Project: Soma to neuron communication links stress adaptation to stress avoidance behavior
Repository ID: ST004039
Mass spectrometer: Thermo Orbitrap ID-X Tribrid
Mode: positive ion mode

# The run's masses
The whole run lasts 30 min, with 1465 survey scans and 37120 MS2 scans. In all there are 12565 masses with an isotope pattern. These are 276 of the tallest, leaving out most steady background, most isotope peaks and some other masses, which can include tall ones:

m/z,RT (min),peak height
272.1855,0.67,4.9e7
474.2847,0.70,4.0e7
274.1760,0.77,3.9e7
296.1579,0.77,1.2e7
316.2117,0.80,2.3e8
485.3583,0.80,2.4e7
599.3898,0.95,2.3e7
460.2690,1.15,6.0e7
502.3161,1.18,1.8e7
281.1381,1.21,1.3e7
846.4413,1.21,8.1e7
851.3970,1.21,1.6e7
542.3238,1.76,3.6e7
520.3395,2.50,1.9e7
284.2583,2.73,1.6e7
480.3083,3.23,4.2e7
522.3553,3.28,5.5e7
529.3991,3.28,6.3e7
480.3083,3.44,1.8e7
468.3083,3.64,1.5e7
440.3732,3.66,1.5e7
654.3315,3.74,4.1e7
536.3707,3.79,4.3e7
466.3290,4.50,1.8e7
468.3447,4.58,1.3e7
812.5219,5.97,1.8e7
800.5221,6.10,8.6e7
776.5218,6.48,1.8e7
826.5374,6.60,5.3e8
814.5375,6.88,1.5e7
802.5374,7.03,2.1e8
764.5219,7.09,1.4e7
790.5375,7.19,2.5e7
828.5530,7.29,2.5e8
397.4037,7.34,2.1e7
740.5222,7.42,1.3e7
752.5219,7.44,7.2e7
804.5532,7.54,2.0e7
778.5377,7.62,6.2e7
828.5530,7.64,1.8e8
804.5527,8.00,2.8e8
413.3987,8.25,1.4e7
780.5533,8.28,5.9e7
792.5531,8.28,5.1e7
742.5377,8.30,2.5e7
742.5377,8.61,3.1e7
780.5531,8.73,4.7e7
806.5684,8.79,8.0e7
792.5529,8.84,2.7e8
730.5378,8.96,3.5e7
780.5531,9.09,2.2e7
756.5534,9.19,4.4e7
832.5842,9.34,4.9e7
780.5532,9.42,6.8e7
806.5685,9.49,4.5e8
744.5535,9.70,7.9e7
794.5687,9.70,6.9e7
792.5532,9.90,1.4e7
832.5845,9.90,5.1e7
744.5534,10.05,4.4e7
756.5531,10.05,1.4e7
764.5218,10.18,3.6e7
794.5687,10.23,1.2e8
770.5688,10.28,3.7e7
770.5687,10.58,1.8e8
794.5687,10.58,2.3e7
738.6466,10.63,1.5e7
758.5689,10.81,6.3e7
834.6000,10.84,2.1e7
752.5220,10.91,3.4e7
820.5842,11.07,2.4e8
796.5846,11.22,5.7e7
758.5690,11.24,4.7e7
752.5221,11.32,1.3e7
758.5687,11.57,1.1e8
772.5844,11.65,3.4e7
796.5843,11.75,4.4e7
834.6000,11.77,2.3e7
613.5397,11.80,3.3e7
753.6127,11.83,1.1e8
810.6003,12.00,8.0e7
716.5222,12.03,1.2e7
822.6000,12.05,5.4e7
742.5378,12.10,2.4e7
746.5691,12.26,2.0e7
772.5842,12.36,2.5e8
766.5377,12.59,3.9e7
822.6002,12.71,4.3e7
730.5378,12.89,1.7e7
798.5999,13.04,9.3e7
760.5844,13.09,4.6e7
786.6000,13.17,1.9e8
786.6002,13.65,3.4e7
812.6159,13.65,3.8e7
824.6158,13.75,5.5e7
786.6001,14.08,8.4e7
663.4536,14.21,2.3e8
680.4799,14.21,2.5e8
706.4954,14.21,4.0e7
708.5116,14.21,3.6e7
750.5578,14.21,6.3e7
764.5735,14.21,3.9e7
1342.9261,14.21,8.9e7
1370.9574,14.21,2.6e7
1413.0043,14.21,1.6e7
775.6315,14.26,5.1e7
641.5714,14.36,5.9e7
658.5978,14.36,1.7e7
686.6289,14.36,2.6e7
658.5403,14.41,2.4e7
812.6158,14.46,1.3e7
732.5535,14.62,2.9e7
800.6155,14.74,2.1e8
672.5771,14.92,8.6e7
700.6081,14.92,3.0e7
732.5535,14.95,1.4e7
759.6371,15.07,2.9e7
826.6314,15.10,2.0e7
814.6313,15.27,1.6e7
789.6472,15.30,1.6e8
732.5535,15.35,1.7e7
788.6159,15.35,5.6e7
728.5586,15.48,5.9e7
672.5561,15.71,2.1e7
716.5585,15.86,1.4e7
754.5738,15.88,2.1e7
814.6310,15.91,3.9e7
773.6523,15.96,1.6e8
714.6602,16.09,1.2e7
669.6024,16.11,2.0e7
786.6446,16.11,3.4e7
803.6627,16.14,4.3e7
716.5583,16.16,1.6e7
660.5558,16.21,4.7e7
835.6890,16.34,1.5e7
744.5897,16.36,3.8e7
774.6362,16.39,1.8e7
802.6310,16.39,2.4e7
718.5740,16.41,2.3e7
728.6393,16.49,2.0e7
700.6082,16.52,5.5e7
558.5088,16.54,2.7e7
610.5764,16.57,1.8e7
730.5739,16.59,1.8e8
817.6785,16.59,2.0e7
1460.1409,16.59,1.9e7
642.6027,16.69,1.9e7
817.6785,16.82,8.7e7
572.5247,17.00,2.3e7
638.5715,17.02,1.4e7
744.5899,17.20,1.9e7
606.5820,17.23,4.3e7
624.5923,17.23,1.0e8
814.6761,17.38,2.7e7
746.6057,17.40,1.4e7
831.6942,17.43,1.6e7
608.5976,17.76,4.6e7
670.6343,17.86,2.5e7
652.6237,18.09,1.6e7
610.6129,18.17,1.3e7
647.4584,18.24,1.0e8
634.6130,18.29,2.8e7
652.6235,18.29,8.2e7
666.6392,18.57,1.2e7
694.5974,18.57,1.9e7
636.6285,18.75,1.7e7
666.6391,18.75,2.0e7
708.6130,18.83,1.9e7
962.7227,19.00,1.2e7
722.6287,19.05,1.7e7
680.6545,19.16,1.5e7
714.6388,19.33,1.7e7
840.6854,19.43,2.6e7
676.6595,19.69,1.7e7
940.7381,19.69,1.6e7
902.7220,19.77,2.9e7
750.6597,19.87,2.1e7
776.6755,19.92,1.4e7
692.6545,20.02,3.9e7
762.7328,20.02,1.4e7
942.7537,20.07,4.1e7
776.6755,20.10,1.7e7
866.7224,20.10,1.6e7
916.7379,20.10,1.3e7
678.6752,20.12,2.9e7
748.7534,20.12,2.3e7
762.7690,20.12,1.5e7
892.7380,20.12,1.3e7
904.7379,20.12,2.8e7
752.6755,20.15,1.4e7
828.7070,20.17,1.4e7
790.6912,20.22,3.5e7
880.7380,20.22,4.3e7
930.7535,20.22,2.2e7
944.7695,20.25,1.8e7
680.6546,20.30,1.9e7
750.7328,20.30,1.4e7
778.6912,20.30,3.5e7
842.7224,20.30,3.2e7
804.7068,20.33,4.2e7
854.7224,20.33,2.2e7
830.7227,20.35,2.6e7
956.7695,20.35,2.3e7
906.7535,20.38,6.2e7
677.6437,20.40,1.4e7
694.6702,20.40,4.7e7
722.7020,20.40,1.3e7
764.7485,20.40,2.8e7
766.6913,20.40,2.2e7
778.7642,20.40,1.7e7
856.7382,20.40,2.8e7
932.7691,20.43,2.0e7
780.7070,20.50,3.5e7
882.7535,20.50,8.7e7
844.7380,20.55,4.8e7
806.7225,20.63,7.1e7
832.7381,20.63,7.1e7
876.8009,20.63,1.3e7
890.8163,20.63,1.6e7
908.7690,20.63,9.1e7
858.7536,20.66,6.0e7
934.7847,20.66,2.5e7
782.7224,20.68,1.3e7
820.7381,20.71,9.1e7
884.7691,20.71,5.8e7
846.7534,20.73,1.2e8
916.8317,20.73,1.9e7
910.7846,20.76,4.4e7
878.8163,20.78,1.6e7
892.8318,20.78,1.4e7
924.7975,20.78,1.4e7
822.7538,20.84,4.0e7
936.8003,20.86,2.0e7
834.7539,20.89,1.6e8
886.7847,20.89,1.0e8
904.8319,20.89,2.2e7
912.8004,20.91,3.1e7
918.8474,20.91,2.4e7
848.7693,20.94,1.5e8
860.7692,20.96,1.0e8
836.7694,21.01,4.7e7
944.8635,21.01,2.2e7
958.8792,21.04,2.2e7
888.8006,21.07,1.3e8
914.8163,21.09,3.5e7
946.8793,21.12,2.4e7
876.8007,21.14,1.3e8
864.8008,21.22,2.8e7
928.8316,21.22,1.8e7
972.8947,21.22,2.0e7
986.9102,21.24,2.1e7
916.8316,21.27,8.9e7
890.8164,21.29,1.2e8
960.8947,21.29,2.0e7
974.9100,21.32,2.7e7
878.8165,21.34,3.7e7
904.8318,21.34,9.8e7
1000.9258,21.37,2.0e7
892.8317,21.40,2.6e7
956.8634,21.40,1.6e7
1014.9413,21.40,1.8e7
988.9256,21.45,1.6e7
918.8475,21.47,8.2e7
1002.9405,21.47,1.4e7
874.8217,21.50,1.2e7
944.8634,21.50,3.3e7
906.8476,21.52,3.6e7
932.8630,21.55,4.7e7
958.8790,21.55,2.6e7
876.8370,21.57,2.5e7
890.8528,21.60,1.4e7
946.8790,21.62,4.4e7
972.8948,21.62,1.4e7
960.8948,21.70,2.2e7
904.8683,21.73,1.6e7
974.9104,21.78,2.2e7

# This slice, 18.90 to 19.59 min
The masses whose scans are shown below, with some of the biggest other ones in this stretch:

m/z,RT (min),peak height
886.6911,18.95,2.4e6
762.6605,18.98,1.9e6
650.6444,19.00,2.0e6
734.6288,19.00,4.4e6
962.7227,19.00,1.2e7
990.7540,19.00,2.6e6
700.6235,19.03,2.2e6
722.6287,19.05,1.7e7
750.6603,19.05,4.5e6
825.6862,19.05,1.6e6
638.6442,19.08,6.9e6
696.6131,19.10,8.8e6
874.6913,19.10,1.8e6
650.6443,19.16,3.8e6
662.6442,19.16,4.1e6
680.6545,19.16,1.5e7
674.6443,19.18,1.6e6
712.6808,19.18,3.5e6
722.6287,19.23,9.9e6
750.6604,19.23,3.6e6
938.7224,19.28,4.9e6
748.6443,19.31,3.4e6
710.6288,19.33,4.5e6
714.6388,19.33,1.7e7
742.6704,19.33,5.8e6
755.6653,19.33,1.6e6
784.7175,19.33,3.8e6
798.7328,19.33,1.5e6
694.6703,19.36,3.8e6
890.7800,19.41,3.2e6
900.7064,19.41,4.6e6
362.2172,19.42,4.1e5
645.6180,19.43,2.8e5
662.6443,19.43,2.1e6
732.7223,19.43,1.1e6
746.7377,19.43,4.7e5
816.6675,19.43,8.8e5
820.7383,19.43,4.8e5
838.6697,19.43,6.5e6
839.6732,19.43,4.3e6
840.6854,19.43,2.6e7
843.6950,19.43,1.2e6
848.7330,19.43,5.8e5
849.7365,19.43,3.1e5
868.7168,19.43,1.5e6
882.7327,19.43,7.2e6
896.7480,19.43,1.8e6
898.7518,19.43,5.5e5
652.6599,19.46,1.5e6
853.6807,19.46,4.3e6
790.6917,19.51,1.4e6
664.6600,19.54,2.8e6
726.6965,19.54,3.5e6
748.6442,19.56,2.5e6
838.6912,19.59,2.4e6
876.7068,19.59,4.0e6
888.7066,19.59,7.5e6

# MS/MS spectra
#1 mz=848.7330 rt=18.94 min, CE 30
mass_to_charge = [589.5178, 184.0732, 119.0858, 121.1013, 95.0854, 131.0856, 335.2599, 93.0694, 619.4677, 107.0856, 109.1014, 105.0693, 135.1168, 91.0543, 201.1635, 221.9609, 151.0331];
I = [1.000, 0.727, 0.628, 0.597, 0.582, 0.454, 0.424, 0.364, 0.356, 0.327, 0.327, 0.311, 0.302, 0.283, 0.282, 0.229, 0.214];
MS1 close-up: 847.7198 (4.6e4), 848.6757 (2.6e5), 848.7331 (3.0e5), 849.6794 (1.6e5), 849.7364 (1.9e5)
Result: Fragments with one fitting formula: 135.1168 C10H15+, 131.0856 C10H11+, 121.1013 C9H13+, 109.1014 C8H13+, 107.0856 C8H11+, 105.0693 C8H9+, 95.0854 C7H11+, 93.0694 C7H9+, 91.0543 C7H7+.

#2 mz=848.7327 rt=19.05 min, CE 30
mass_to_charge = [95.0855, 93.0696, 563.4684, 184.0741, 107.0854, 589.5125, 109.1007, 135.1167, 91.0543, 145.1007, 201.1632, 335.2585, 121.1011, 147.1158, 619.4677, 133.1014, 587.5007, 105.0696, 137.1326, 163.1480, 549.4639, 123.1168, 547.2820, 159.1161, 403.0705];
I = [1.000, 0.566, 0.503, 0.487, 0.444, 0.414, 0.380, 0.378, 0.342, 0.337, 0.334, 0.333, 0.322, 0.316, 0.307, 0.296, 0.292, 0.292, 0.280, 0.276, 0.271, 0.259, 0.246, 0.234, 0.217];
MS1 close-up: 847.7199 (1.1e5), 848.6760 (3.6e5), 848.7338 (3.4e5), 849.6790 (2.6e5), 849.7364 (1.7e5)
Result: Fragments with one fitting formula: 163.1480 C12H19+, 159.1161 C12H15+, 145.1007 C11H13+, 137.1326 C10H17+, 135.1167 C10H15+, 123.1168 C9H15+, 121.1011 C9H13+, 109.1007 C8H13+, 107.0854 C8H11+, 105.0696 C8H9+, 95.0855 C7H11+, 93.0696 C7H9+, 91.0543 C7H7+. The spectrum may be mixed.

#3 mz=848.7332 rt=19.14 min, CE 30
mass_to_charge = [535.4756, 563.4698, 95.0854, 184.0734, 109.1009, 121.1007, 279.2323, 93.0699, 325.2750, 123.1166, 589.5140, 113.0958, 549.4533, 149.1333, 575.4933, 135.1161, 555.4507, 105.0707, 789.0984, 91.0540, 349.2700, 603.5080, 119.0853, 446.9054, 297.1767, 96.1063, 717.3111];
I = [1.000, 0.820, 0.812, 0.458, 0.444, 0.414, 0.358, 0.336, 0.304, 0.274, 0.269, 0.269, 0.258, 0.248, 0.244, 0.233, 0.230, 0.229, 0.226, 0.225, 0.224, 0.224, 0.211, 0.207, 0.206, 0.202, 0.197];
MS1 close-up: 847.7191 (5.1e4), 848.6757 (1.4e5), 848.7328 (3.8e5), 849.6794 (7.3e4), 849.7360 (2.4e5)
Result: Fragments with one fitting formula: 135.1161 C10H15+, 123.1166 C9H15+, 121.1007 C9H13+, 119.0853 C9H11+, 113.0958 C7H13O+, 109.1009 C8H13+, 95.0854 C7H11+, 93.0699 C7H9+, 91.0540 C7H7+.

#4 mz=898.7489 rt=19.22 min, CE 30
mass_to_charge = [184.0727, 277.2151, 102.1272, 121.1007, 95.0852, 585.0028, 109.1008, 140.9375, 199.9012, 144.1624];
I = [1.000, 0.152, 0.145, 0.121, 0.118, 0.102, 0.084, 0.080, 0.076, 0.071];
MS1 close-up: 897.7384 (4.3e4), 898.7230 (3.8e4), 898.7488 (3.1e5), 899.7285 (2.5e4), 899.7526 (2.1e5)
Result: Fragments with one fitting formula: 121.1007 C9H13+, 109.1008 C8H13+, 102.1272 C6H16N+, 95.0852 C7H11+.

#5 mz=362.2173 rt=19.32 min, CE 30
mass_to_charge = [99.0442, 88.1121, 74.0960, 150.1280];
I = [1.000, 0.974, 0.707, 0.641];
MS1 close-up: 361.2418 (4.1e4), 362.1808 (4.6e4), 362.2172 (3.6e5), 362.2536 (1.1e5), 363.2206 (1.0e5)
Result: Tentative composition C17H32NO7+.
Assigned peaks:
- 74.0960 C4H12N+
- 88.1121 C5H14N+
- 99.0442 C5H7O2+
- 150.1280 C10H16N+

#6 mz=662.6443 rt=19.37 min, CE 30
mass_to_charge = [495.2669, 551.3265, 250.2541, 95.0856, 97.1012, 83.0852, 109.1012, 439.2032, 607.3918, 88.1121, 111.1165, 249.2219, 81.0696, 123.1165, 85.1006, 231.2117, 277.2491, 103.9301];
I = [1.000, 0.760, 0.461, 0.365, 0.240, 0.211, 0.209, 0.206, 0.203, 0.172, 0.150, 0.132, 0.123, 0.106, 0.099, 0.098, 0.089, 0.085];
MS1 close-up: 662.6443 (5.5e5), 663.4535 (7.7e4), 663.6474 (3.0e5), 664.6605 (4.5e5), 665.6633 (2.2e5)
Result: The ion is C43H84NO3+. A better scan would help confirm this.

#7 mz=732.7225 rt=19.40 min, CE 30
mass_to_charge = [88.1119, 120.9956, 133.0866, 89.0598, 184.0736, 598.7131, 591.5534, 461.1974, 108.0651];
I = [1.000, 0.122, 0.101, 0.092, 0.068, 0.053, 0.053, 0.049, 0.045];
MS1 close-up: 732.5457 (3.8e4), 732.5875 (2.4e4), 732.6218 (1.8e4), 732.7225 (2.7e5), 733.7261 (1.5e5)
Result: Fragments with one fitting formula: 89.0598 C4H9O2+, 88.1119 C5H14N+. Tentative formulas, best first: C48H94NO3+, score 0.87.

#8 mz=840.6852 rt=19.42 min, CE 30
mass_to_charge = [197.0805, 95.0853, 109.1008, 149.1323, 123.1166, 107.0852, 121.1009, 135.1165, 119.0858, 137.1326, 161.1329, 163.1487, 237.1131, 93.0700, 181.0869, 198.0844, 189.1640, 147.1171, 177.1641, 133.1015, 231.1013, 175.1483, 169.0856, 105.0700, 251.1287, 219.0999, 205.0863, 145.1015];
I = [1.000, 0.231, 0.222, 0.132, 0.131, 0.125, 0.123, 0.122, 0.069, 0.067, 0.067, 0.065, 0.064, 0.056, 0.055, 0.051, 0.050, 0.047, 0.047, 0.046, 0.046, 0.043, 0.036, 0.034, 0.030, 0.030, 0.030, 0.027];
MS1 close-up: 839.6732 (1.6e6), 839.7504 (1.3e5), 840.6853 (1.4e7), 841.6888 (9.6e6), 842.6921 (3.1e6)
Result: Fragments with one fitting formula: 149.1323 C11H17+, 137.1326 C10H17+, 135.1165 C10H15+, 123.1166 C9H15+, 121.1009 C9H13+, 109.1008 C8H13+, 107.0852 C8H11+, 95.0853 C7H11+, 93.0700 C7H9+.

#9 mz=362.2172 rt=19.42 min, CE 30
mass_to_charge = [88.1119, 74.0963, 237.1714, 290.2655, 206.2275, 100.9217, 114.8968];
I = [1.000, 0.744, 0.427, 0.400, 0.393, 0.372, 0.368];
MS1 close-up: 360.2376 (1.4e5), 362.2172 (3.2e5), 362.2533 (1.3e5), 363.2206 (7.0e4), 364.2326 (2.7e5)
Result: Tentative composition C17H32NO7+. A better scan would help confirm this.
Assigned peaks:
- 74.0963 C4H12N+
- 88.1119 C5H14N+
- 237.1714 C14H23NO2+•
Chance of each structure for C17H28O7 [M+NH4]+:
- [6-oxo-6-(2-prop-2-enoyloxyethoxy)hexyl] 6-hydroxyhexanoate, C=CC(=O)OCCOC(=O)CCCCCOC(=O)CCCCCO (19%)
- other (81%)

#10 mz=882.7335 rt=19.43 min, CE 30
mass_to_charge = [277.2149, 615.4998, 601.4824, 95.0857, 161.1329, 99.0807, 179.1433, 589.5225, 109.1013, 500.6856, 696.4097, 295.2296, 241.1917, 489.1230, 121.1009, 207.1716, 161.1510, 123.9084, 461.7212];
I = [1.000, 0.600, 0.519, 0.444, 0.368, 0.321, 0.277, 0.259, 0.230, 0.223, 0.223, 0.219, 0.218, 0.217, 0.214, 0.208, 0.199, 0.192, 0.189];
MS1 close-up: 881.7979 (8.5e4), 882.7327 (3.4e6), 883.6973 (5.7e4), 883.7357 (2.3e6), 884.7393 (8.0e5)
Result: Fragments with one fitting formula: 121.1009 C9H13+, 109.1013 C8H13+, 99.0807 C6H11O+, 95.0857 C7H11+.

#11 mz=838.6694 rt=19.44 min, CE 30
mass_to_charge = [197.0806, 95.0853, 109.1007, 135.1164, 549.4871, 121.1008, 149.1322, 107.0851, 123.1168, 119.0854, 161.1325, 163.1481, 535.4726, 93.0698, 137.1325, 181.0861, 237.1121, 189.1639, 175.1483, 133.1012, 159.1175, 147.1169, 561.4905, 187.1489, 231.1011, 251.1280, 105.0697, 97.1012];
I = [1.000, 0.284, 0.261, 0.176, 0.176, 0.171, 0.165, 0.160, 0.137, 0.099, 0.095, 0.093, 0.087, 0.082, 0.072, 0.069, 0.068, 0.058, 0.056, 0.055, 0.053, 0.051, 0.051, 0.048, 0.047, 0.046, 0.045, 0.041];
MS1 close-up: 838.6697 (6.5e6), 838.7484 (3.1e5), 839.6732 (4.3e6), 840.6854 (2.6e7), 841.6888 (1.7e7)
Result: Fragments with one fitting formula: 163.1481 C12H19+, 161.1325 C12H17+, 149.1322 C11H17+, 147.1169 C11H15+, 137.1325 C10H17+, 135.1164 C10H15+, 133.1012 C10H13+, 123.1168 C9H15+, 121.1008 C9H13+, 119.0854 C9H11+, 109.1007 C8H13+, 107.0851 C8H11+, 95.0853 C7H11+, 93.0698 C7H9+.

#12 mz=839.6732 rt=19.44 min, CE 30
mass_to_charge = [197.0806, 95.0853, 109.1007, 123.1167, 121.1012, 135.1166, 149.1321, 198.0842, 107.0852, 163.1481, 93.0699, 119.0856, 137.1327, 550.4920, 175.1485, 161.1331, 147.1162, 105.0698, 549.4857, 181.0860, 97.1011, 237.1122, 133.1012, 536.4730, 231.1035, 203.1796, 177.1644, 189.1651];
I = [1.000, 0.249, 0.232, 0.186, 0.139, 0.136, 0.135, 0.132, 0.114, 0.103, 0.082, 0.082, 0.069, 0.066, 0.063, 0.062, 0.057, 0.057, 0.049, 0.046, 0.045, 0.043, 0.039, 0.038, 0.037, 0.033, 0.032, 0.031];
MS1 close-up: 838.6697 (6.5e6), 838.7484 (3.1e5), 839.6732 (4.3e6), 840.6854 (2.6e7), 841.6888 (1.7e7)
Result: Fragments with one fitting formula: 163.1481 C12H19+, 149.1321 C11H17+, 147.1162 C11H15+, 135.1166 C10H15+, 123.1167 C9H15+, 121.1012 C9H13+, 119.0856 C9H11+, 109.1007 C8H13+, 107.0852 C8H11+, 105.0698 C8H9+, 95.0853 C7H11+, 93.0699 C7H9+.

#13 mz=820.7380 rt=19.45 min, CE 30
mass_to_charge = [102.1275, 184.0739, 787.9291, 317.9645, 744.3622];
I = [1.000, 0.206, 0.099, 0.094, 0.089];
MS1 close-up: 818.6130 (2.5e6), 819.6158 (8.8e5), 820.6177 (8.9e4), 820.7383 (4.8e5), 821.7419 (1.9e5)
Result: Tentative composition C51H98NO6+.
Assigned peaks:
- 102.1275 C6H16N+

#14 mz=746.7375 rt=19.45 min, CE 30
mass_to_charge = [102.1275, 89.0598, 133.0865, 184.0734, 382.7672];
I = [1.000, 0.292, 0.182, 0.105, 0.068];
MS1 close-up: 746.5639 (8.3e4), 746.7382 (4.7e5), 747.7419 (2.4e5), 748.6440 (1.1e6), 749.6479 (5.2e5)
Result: Tentative composition C49H96NO3+.
Assigned peaks:
- 102.1275 C6H16N+

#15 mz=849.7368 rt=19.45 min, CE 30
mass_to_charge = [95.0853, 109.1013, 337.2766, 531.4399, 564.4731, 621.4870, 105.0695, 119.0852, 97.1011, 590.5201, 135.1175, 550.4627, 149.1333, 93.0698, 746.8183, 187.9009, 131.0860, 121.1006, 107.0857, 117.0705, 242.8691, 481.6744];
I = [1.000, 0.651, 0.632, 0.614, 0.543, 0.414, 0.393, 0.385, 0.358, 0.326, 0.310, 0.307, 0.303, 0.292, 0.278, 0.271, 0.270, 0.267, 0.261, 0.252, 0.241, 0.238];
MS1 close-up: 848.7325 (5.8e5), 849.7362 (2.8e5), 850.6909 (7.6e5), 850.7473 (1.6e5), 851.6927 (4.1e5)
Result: Fragments with one fitting formula: 121.1006 C9H13+, 119.0852 C9H11+, 109.1013 C8H13+, 107.0857 C8H11+, 105.0695 C8H9+, 97.1011 C7H13+, 95.0853 C7H11+, 93.0698 C7H9+.

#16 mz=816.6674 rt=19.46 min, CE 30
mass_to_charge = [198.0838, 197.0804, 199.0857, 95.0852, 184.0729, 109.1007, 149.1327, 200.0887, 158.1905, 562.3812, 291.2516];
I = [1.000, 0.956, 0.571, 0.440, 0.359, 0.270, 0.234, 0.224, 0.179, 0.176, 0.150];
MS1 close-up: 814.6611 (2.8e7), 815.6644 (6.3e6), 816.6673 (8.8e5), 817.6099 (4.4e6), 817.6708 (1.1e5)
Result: Fragments with one fitting formula: 109.1007 C8H13+, 95.0852 C7H11+.

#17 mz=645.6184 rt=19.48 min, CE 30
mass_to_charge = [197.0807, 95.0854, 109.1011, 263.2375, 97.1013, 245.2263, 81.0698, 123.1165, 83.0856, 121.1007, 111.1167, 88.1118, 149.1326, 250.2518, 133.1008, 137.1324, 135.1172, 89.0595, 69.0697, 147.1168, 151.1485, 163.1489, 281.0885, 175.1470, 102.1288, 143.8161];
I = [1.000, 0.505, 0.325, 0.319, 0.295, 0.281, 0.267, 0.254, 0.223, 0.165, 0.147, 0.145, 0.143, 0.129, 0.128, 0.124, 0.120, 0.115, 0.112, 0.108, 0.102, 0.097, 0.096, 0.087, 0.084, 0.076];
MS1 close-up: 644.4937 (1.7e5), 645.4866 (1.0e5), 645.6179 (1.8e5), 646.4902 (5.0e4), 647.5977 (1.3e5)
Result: The ion is C43H81O3+. Another ion of the same compound would help confirm this.
Assigned peaks:
- 69.0697 C5H9+
- 81.0698 C6H9+
- 83.0856 C6H11+
- 95.0854 C7H11+
- 97.1013 C7H13+
- 109.1011 C8H13+
- 111.1167 C8H15+
- 121.1007 C9H13+
- 123.1165 C9H15+
- 133.1008 C10H13+
- 135.1172 C10H15+
- 137.1324 C10H17+
- 147.1168 C11H15+
- 149.1326 C11H17+
- 151.1485 C11H19+
- 175.1470 C13H19+
- 245.2263 C18H29+

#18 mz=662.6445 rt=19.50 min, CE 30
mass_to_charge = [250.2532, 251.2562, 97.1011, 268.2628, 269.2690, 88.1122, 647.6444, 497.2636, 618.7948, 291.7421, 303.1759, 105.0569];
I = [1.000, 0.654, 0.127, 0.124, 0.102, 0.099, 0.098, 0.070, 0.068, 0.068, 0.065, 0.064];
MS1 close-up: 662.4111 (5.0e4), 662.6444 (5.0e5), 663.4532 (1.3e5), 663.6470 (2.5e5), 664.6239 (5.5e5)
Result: Likely formula C43H83NO3 ([M+H]+, ion C43H84NO3+).
Assigned peaks:
- 88.1122 C5H14N+
- 97.1011 C7H13+
- 250.2532 C17H32N+
- 268.2628 C17H34NO+

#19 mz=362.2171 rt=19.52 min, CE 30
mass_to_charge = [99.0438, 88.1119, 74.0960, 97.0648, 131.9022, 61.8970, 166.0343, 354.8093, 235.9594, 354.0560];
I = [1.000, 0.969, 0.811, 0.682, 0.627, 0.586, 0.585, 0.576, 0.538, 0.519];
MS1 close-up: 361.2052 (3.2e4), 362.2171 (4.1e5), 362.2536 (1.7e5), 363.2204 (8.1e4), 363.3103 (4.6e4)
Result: Tentative composition C17H32NO7+.
Assigned peaks:
- 97.0648 C6H9O+
- 99.0438 C5H7O2+
- 166.0343 C4H8NO6+

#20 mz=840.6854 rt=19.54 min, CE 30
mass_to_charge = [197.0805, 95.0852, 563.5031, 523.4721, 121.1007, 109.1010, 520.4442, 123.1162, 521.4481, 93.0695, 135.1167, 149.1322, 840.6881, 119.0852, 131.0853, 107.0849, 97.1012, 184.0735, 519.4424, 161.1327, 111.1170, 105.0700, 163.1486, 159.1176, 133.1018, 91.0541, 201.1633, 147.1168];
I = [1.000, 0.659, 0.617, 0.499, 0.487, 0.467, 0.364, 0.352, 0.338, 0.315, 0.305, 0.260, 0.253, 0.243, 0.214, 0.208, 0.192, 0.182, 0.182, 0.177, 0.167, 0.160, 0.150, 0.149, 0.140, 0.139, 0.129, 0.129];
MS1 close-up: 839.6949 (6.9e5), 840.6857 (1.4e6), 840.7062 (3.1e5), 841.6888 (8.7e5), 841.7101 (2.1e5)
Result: Fragments with one fitting formula: 149.1322 C11H17+, 147.1168 C11H15+, 135.1167 C10H15+, 131.0853 C10H11+, 123.1162 C9H15+, 121.1007 C9H13+, 119.0852 C9H11+, 111.1170 C8H15+, 109.1010 C8H13+, 107.0849 C8H11+, 105.0700 C8H9+, 97.1012 C7H13+, 95.0852 C7H11+, 93.0695 C7H9+, 91.0541 C7H7+.

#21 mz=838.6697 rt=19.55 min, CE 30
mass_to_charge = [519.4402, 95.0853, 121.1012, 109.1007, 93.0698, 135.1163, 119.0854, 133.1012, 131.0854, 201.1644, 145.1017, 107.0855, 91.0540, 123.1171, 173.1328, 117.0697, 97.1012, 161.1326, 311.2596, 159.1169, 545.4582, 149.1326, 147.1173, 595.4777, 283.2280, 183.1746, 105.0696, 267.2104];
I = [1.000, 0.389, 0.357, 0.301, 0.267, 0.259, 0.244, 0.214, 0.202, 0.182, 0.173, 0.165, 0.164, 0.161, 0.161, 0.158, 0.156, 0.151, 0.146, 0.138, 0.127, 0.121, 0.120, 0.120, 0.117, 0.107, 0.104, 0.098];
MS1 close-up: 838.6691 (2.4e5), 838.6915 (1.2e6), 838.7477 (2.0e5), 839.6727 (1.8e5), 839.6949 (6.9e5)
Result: Fragments with one fitting formula: 161.1326 C12H17+, 159.1169 C12H15+, 149.1326 C11H17+, 135.1163 C10H15+, 133.1012 C10H13+, 131.0854 C10H11+, 121.1012 C9H13+, 119.0854 C9H11+, 117.0697 C9H9+, 109.1007 C8H13+, 107.0855 C8H11+, 105.0696 C8H9+, 97.1012 C7H13+, 95.0853 C7H11+, 93.0698 C7H9+, 91.0540 C7H7+. The spectrum may be mixed.

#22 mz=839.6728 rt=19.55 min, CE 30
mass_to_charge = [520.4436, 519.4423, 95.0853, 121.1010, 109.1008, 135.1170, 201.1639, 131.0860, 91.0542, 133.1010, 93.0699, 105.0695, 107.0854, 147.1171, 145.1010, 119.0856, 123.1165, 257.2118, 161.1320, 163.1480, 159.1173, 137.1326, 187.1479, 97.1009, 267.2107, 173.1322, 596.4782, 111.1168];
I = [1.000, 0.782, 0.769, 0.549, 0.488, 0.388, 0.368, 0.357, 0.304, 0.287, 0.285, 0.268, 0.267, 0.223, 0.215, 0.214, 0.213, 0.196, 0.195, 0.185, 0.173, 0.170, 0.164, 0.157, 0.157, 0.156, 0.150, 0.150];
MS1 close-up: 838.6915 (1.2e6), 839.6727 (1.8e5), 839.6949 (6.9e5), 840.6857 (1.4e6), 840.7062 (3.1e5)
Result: Fragments with one fitting formula: 173.1322 C13H17+, 163.1480 C12H19+, 161.1320 C12H17+, 145.1010 C11H13+, 137.1326 C10H17+, 135.1170 C10H15+, 133.1010 C10H13+, 123.1165 C9H15+, 121.1010 C9H13+, 119.0856 C9H11+, 111.1168 C8H15+, 109.1008 C8H13+, 107.0854 C8H11+, 105.0695 C8H9+, 97.1009 C7H13+, 95.0853 C7H11+, 93.0699 C7H9+, 91.0542 C7H7+. The spectrum may be mixed.

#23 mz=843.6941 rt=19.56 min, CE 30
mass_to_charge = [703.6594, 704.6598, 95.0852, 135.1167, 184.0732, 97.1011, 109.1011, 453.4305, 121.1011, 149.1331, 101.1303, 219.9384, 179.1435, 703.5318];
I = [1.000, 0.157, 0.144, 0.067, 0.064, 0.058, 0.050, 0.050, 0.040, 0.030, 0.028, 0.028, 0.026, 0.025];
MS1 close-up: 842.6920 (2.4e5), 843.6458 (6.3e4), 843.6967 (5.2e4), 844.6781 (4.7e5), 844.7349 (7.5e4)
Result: Fragments with one fitting formula: 135.1167 C10H15+, 109.1011 C8H13+, 97.1011 C7H13+, 95.0852 C7H11+. The spectrum may be mixed.

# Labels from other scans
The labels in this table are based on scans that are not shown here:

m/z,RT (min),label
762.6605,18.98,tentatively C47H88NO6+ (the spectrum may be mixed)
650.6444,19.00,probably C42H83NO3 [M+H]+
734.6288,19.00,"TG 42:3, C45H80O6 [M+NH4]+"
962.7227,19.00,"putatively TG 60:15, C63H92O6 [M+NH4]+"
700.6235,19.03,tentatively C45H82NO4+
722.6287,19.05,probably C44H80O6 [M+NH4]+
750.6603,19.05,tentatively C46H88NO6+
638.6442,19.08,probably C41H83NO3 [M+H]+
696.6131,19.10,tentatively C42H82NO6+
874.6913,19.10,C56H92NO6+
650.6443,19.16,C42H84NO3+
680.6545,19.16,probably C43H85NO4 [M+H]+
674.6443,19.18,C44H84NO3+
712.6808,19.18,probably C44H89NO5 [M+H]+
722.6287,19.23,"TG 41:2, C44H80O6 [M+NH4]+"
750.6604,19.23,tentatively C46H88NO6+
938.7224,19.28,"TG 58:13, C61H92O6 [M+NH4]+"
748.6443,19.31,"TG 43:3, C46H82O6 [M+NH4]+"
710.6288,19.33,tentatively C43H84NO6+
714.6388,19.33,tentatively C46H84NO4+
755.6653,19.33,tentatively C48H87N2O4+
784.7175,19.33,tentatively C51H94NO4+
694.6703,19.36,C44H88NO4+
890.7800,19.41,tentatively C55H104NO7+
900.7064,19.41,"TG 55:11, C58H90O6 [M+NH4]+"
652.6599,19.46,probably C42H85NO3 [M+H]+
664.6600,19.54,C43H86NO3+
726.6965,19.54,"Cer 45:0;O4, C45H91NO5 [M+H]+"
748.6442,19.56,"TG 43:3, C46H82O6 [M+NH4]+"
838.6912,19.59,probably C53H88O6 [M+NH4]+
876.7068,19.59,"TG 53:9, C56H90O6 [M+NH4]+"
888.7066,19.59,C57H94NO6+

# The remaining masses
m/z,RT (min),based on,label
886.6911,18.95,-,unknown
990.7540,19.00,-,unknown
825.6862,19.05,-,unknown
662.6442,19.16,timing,probably [M+H-H2O]+ of the molecule that gives 680.6545 (C43H85NO4)
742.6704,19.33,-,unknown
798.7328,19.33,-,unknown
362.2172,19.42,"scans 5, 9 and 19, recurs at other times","tentatively C17H32NO7+ (perhaps background, or a peak's tail)"
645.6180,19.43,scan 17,probably C43H81O3+
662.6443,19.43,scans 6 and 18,probably C43H83NO3 [M+H]+
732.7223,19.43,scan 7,unknown
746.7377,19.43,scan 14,tentatively C49H96NO3+
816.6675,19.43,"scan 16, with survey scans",probably an isotope peak of 812.6545
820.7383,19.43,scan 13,tentatively C51H98NO6+
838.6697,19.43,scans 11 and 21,unknown
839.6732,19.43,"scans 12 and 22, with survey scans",probably an isotope peak of 838.6697
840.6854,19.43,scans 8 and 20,unknown
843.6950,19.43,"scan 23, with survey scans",probably an isotope peak of 840.6854
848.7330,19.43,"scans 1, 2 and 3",unknown
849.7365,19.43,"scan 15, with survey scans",probably an isotope peak of 848.7330
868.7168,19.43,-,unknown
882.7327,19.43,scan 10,unknown
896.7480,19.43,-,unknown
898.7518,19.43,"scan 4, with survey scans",probably an isotope peak of 896.7480
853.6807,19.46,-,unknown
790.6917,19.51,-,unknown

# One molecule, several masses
- At 19.16 min, 2 masses probably come from one molecule, C43H85NO4: 680.6545 [M+H]+ and 662.6442 [M+H-H2O]+.